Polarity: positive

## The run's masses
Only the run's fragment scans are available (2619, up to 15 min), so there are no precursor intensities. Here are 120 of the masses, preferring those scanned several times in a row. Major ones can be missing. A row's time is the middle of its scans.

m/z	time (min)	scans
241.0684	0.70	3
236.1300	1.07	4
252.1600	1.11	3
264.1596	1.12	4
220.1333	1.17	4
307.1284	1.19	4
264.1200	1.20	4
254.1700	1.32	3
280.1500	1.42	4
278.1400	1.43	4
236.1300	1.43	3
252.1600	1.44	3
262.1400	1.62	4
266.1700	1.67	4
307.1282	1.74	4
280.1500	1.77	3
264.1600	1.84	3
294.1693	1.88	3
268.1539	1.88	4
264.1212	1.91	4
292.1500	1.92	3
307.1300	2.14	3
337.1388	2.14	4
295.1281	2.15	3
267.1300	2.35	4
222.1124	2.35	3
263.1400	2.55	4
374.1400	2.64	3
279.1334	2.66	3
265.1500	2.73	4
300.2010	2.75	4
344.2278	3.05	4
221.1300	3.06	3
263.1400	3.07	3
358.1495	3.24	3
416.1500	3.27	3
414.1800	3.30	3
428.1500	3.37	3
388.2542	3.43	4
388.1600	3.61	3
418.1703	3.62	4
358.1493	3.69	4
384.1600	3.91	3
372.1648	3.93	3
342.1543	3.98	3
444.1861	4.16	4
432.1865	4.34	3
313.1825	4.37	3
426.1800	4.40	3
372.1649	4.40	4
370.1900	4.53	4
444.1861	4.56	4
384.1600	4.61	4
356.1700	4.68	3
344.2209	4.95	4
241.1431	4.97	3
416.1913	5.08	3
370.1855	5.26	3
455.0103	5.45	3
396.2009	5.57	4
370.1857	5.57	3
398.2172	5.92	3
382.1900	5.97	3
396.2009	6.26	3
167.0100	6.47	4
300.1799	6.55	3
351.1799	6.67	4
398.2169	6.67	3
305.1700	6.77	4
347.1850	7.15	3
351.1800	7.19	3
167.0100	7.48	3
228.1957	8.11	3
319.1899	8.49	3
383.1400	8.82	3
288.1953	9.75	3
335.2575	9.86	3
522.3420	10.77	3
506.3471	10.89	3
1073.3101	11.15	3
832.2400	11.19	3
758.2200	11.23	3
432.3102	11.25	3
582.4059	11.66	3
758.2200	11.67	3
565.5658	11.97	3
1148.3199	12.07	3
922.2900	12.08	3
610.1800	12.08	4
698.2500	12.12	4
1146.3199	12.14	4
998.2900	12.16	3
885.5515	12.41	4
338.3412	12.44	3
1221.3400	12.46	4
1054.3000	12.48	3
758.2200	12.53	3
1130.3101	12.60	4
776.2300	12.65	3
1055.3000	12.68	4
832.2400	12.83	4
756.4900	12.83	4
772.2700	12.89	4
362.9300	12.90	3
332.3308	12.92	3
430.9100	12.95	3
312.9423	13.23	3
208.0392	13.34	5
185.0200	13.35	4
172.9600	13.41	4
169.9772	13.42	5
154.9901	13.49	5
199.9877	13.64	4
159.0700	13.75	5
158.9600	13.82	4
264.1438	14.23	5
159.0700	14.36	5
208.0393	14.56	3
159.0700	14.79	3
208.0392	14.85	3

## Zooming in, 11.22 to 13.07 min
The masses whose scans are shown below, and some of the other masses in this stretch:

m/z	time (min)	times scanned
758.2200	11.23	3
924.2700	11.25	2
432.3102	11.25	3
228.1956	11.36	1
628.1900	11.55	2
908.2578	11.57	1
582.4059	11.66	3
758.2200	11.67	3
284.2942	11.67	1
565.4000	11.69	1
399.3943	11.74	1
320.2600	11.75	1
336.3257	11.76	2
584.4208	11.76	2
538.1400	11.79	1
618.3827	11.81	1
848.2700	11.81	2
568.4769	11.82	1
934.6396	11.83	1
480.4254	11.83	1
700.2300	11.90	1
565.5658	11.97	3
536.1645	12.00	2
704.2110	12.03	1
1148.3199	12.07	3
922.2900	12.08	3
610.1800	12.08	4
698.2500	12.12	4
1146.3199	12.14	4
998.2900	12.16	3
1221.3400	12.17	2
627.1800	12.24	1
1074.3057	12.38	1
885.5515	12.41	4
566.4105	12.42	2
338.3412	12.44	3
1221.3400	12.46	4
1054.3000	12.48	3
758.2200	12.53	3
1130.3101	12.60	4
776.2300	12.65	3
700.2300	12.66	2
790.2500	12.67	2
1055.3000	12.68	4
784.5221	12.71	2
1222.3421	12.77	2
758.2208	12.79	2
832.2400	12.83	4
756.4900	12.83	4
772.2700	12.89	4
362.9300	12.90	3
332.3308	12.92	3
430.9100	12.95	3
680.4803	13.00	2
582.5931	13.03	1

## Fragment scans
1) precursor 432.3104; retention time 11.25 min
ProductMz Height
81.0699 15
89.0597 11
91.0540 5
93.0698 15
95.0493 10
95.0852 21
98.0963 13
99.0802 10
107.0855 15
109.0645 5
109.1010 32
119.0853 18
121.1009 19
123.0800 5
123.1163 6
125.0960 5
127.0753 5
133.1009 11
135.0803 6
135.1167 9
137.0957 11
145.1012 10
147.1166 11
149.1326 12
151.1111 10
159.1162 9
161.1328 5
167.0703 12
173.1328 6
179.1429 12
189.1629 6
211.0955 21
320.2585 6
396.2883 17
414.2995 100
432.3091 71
The ion is C26H42NO4+. Confidence 1.00.
Peak assignments:
81.0699 C6H9+
91.0540 C7H7+
93.0698 C7H9+
95.0493 C6H7O+
95.0852 C7H11+
98.0963 C6H12N+
99.0802 C6H11O+
107.0855 C8H11+
109.0645 C7H9O+
109.1010 C8H13+
119.0853 C9H11+
121.1009 C9H13+
123.0800 C8H11O+
123.1163 C9H15+
125.0960 C8H13O+
127.0753 C7H11O2+
133.1009 C10H13+
135.0803 C9H11O+
135.1167 C10H15+
137.0957 C9H13O+
145.1012 C11H13+
147.1166 C11H15+
149.1326 C11H17+
151.1111 C10H15O+
159.1162 C12H15+
161.1328 C12H17+
167.0703 C9H11O3+
173.1328 C13H17+
179.1429 C12H19O+
189.1629 C14H21+
211.0955 C11H15O4+
320.2585 C20H34NO2+ (C6H8O2 lost)
396.2883 C26H38NO2+ (2 H2O lost)
414.2995 C26H40NO3+ (H2O lost)
432.3091 C26H42NO4+ (precursor)

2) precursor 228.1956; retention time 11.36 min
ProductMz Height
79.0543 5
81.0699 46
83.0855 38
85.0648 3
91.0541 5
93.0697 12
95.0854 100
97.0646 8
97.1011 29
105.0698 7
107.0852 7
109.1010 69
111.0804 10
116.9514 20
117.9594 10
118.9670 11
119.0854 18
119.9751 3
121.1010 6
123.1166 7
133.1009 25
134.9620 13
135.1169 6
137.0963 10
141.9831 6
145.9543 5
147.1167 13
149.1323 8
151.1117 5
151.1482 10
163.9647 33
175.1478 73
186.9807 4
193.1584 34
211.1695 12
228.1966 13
The ion is C13H26NO2+. Confidence 1.00. Likely class: Fatty Acyls.
Peak assignments:
79.0543 C6H7+
81.0699 C6H9+ (C7H17NO2 lost)
83.0855 C6H11+ (C7H15NO2 lost)
91.0541 C7H7+
93.0697 C7H9+
95.0854 C7H11+ (C6H15NO2 lost)
97.0646 C6H9O+ (C7H17NO lost)
97.1011 C7H13+ (C6H13NO2 lost)
105.0698 C8H9+
107.0852 C8H11+
109.1010 C8H13+ (C5H13NO2 lost)
111.0804 C7H11O+ (C6H15NO lost)
119.0854 C9H11+
121.1010 C9H13+
123.1166 C9H15+ (C4H11NO2 lost)
133.1009 C10H13+
135.1169 C10H15+
147.1167 C11H15+
149.1323 C11H17+
151.1117 C10H15O+
151.1482 C11H19+ (C2H7NO2 lost)
175.1478 C13H19+ (2 H2O + NH3 lost)
193.1584 C13H21O+ (H2O + NH3 lost)
211.1695 C13H23O2+ (NH3 lost)
228.1966 C13H26NO2+ (precursor)

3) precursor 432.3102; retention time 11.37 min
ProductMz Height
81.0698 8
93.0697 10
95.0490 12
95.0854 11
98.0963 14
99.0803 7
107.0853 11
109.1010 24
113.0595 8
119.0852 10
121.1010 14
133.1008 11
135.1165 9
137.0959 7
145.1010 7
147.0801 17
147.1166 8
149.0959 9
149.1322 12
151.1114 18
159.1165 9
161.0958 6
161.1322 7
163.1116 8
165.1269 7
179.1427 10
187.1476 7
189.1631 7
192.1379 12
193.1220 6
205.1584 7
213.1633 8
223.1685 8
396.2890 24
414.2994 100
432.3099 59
The ion is C26H42NO4+. Confidence 1.00.
Peak assignments:
81.0698 C6H9+
93.0697 C7H9+
95.0490 C6H7O+
95.0854 C7H11+
98.0963 C6H12N+
99.0803 C6H11O+
107.0853 C8H11+
109.1010 C8H13+
113.0595 C6H9O2+
119.0852 C9H11+
121.1010 C9H13+
133.1008 C10H13+
135.1165 C10H15+
137.0959 C9H13O+
145.1010 C11H13+
147.0801 C10H11O+
147.1166 C11H15+
149.0959 C10H13O+
149.1322 C11H17+
151.1114 C10H15O+
159.1165 C12H15+
161.0958 C11H13O+
161.1322 C12H17+
163.1116 C11H15O+
165.1269 C11H17O+
179.1427 C12H19O+
187.1476 C14H19+
189.1631 C14H21+
192.1379 C12H18NO+
193.1220 C12H17O2+
205.1584 C14H21O+
213.1633 C16H21+
223.1685 C14H23O2+
396.2890 C26H38NO2+ (2 H2O lost)
414.2994 C26H40NO3+ (H2O lost)
432.3099 C26H42NO4+ (precursor)

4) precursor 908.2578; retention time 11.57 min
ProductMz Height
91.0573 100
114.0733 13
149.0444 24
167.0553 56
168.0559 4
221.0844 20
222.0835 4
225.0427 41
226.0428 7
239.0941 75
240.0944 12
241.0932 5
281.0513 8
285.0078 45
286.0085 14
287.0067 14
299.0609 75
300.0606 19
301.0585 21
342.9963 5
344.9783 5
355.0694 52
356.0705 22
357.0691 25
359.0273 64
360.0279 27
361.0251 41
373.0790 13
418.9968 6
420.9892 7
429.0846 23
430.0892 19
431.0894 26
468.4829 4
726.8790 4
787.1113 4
Reads as siloxane background ion. Confidence 0.95.

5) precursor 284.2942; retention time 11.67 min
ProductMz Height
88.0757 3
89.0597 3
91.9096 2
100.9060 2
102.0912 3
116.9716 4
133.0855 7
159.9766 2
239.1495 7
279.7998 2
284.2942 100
Tentative composition C18H38NO+. May be an in-source fragment.

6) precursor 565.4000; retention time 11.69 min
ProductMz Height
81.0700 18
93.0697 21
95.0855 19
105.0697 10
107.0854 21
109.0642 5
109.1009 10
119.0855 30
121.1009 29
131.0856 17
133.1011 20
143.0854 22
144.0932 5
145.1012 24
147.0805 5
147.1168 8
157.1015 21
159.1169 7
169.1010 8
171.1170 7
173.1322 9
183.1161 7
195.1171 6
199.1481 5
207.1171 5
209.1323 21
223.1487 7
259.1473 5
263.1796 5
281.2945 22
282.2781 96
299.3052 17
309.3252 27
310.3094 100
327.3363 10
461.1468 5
Tentative formulas, best first: C35H53N2O4+, score 0.41. Low-mass fragments fit 173.1322 C13H17+, 171.1170 C13H15+, 169.1010 C13H13+, 159.1169 C12H15+, 157.1015 C12H13+, 147.1168 C11H15+, 145.1012 C11H13+, 143.0854 C11H11+, 133.1011 C10H13+, 131.0856 C10H11+, 121.1009 C9H13+, 119.0855 C9H11+, 109.1009 C8H13+, 107.0854 C8H11+, 105.0697 C8H9+, 95.0855 C7H11+, 93.0697 C7H9+, 81.0700 C6H9+.

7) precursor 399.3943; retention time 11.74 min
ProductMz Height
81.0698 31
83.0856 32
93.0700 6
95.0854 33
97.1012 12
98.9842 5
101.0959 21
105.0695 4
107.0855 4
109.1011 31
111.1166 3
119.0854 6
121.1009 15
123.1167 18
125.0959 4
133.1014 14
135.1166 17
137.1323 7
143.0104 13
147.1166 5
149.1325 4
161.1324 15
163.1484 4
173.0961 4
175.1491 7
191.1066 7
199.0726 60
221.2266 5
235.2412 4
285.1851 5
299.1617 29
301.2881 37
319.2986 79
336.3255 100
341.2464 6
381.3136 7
Low-mass fragments fit 161.1324 C12H17+, 137.1323 C10H17+, 135.1166 C10H15+, 133.1014 C10H13+, 123.1167 C9H15+, 121.1009 C9H13+, 119.0854 C9H11+, 109.1011 C8H13+, 101.0959 C6H13O+, 97.1012 C7H13+, 95.0854 C7H11+, 93.0700 C7H9+, 83.0856 C6H11+, 81.0698 C6H9+.

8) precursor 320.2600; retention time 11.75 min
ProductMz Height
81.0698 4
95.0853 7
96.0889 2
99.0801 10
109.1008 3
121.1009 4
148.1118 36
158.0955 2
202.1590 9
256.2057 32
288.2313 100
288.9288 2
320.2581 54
Low-mass fragments fit 148.1118 C10H14N+, 99.0801 C6H11O+, 95.0853 C7H11+.

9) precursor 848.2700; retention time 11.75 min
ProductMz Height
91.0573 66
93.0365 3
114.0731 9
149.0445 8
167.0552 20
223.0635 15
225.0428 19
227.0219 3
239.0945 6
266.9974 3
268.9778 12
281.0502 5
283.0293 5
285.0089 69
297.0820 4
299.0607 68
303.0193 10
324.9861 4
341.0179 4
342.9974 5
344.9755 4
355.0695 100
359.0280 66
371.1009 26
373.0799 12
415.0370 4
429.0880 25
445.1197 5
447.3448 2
Reads as siloxane background ion. Confidence 0.95.

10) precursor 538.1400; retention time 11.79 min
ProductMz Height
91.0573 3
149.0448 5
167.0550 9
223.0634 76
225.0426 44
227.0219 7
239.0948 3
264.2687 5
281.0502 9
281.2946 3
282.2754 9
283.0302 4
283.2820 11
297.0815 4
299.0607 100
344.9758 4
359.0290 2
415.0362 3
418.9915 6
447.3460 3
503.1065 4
Reads as siloxane background ion. Confidence 0.95.

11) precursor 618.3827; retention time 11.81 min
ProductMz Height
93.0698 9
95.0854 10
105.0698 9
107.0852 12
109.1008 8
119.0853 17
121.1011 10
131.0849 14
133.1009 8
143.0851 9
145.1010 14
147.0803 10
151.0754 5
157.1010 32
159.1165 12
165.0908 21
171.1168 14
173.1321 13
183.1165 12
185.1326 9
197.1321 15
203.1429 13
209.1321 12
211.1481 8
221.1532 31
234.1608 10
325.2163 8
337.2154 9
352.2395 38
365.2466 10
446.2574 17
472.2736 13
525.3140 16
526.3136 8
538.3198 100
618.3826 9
Low-mass fragments fit 173.1321 C13H17+, 171.1168 C13H15+, 159.1165 C12H15+, 157.1010 C12H13+, 145.1010 C11H13+, 143.0851 C11H11+, 133.1009 C10H13+, 131.0849 C10H11+, 121.1011 C9H13+, 119.0853 C9H11+, 109.1008 C8H13+, 107.0852 C8H11+, 105.0698 C8H9+, 95.0854 C7H11+, 93.0698 C7H9+.

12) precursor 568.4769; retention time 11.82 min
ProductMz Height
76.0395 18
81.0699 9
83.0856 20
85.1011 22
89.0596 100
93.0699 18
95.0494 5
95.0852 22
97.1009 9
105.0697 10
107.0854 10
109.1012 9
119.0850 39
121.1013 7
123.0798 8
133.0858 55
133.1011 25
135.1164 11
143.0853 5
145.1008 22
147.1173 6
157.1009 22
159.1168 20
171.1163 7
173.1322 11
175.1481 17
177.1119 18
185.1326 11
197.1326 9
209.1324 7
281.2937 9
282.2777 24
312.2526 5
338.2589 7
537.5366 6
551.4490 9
Tentative composition C30H66NO8+. Confidence 0.68.
Peak assignments:
81.0699 C6H9+
83.0856 C6H11+
85.1011 C6H13+
93.0699 C7H9+
95.0494 C6H7O+
95.0852 C7H11+
97.1009 C7H13+
105.0697 C8H9+
107.0854 C8H11+
109.1012 C8H13+
119.0850 C9H11+
121.1013 C9H13+
123.0798 C8H11O+
133.1011 C10H13+
135.1164 C10H15+
143.0853 C11H11+
145.1008 C11H13+
147.1173 C11H15+
157.1009 C12H13+
159.1168 C12H15+
171.1163 C13H15+
173.1322 C13H17+
175.1481 C13H19+
185.1326 C14H17+
197.1326 C15H17+
209.1324 C16H17+
282.2777 C18H36NO+
312.2526 C18H34NO3+
551.4490 C30H63O8+ (NH3 lost)

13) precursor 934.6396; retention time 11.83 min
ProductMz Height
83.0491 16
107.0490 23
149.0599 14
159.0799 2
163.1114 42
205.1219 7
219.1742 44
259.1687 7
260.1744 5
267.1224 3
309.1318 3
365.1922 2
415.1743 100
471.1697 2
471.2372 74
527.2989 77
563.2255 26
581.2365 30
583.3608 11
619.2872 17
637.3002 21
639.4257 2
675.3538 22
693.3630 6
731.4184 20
[M+NH4]+ of C56H84O10, probably CC(C)(C)c1cc(CCC(=O)OCC(CO)(COC(=O)CCc2cc(C(C)(C)C)c(O)c(C(C)(C)C)c2)COC(=O)CCc2cc(C(C)(C)C)c(O)c(C(C)(C)C)c2)cc(C(C)(C)C)c1O. Confidence 0.74.
Ranked candidates for C56H84O10 [M+NH4]+:
CC(C)(C)c1cc(CCC(=O)OCC(CO)(COC(=O)CCc2cc(C(C)(C)C)c(O)c(C(C)(C)C)c2)COC(=O)CCc2cc(C(C)(C)C)c(O)c(C(C)(C)C)c2)cc(C(C)(C)C)c1O, p=74%
not listed, p=26%
Peak assignments:
83.0491 C5H7O+
107.0490 C7H7O+ hydroxybenzyl
149.0599 C9H9O2+
163.1114 C11H15O+
205.1219 C13H17O2+
219.1742 C15H23O+ (*Cc1cc(C(C)(C)C)c(O)c(C(C)(C)C)c1)
259.1687 C17H23O2+
415.1743 C23H27O7+
471.2372 C27H35O7+
527.2989 C31H43O7+
581.2365 C32H37O10+
583.3608 C35H51O7+
637.3002 C36H45O10+
693.3630 C40H53O10+

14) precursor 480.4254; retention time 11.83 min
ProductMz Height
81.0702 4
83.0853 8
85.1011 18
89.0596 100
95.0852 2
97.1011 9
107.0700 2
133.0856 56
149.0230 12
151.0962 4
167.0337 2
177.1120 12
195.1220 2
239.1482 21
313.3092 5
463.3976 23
[M+NH4]+ of C26H54O6; a weak lead is 2-[2-[2-[2-(2-hexadecoxyethoxy)ethoxy]ethoxy]ethoxy]ethanol, CCCCCCCCCCCCCCCCOCCOCCOCCOCCOCCO or something close to it. Confidence 0.69. Likely class: Organooxygen compounds.
Peak assignments:
83.0853 C6H11+
85.1011 C6H13+
97.1011 C7H13+
151.0962 C6H15O4+
239.1482 C10H23O6+
463.3976 C26H55O6+ (NH3 lost)

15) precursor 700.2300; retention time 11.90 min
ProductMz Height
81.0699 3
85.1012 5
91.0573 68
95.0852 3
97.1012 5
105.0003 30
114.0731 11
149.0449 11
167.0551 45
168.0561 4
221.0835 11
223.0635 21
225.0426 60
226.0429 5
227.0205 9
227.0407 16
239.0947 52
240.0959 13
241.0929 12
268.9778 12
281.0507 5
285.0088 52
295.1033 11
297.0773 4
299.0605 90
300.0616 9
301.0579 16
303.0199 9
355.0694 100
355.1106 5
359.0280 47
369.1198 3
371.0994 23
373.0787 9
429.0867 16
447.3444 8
Reads as siloxane background ion. Confidence 0.95.

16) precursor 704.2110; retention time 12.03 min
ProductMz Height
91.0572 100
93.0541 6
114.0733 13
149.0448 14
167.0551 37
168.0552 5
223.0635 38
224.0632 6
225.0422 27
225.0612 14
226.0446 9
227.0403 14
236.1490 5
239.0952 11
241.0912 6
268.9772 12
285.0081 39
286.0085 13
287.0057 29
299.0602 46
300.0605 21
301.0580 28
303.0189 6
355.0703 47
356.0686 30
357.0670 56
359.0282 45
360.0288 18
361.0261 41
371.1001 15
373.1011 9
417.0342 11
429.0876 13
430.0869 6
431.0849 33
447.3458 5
Low-mass fragments fit 168.0552 C10H6N3+, 93.0541 C3H9O3+.

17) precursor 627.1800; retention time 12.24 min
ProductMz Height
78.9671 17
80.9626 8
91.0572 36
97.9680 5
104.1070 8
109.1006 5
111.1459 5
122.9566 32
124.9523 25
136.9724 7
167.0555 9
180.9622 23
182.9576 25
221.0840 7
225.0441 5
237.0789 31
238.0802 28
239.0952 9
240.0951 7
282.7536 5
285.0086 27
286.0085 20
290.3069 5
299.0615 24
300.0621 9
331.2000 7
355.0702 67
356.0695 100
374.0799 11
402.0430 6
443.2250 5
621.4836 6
Low-mass fragments fit 109.1006 C8H13+, 104.1070 C5H14NO+.

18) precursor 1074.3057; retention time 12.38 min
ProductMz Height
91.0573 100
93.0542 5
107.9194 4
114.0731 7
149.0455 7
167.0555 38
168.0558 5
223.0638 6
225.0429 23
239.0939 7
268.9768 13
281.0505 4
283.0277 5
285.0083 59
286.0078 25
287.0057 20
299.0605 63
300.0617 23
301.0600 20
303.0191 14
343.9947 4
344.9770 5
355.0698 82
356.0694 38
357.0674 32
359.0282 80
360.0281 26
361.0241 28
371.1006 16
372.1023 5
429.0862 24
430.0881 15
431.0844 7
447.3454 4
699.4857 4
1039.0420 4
Reads as siloxane background ion. Confidence 0.95.

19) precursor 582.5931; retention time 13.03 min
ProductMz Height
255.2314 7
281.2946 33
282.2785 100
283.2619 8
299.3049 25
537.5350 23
[M+NH4]+ of C36H72N2O2; a weak lead is N-[2-(hexadecanoylamino)ethyl]octadecanamide, CCCCCCCCCCCCCCCCCC(=O)NCCNC(=O)CCCCCCCCCCCCCCC or something close to it. Confidence 0.64.
Peak assignments:
255.2314 C16H31O2+
281.2946 C18H37N2+
282.2785 C18H36NO+
283.2619 C18H35O2+
299.3049 C18H39N2O+
537.5350 C34H69N2O2+ (C2H7N lost)

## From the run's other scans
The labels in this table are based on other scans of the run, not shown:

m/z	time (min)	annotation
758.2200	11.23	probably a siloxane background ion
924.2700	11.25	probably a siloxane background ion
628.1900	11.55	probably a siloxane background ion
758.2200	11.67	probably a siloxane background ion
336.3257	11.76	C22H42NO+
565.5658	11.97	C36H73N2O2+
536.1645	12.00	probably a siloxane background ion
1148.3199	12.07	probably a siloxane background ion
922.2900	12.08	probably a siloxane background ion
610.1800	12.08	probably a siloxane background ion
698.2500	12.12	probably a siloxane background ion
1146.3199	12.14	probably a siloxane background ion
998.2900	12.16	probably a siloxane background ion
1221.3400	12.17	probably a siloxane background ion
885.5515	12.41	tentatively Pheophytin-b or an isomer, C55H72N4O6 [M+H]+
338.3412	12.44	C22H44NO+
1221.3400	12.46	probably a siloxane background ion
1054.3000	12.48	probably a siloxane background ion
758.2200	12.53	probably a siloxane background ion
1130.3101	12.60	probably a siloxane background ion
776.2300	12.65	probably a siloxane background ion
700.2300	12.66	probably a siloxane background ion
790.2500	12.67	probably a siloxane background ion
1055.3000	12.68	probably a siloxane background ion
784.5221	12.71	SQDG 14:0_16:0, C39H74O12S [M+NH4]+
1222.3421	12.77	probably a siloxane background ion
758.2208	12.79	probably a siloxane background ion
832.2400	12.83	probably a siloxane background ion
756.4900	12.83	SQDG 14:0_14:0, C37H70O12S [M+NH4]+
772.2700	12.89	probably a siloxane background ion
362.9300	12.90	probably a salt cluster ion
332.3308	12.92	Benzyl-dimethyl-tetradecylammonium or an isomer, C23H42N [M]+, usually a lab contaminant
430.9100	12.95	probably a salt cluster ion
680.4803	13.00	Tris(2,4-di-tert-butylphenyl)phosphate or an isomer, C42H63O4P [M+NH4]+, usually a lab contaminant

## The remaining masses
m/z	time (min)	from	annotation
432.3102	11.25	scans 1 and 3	C26H42NO4+
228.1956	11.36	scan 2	C13H26NO2+
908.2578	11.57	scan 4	probably a siloxane background ion
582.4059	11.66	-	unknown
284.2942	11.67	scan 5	tentatively C18H38NO+
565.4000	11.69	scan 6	unknown
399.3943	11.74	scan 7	unknown
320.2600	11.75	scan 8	unknown
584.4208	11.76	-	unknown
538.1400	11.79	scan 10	probably a siloxane background ion
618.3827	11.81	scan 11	unknown
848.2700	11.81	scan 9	probably a siloxane background ion
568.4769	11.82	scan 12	tentatively C30H66NO8+
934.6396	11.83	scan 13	likely CC(C)(C)c1cc(CCC(=O)OCC(CO)(COC(=O)CCc2cc(C(C)(C)C)c(O)c(C(C)(C)C)c2)COC(=O)CCc2cc(C(C)(C)C)c(O)c(C(C)(C)C)c2)cc(C(C)(C)C)c1O, C56H84O10 [M+NH4]+, usually a lab contaminant
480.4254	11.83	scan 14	tentatively 2-[2-[2-[2-(2-hexadecoxyethoxy)ethoxy]ethoxy]ethoxy]ethanol or an isomer, C26H54O6 [M+NH4]+, usually a lab contaminant
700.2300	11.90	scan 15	probably a siloxane background ion
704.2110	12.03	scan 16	unknown
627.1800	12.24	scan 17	unknown
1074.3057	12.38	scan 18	probably a siloxane background ion
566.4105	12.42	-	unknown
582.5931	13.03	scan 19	tentatively N-[2-(hexadecanoylamino)ethyl]octadecanamide or an isomer, C36H72N2O2 [M+NH4]+, usually a lab contaminant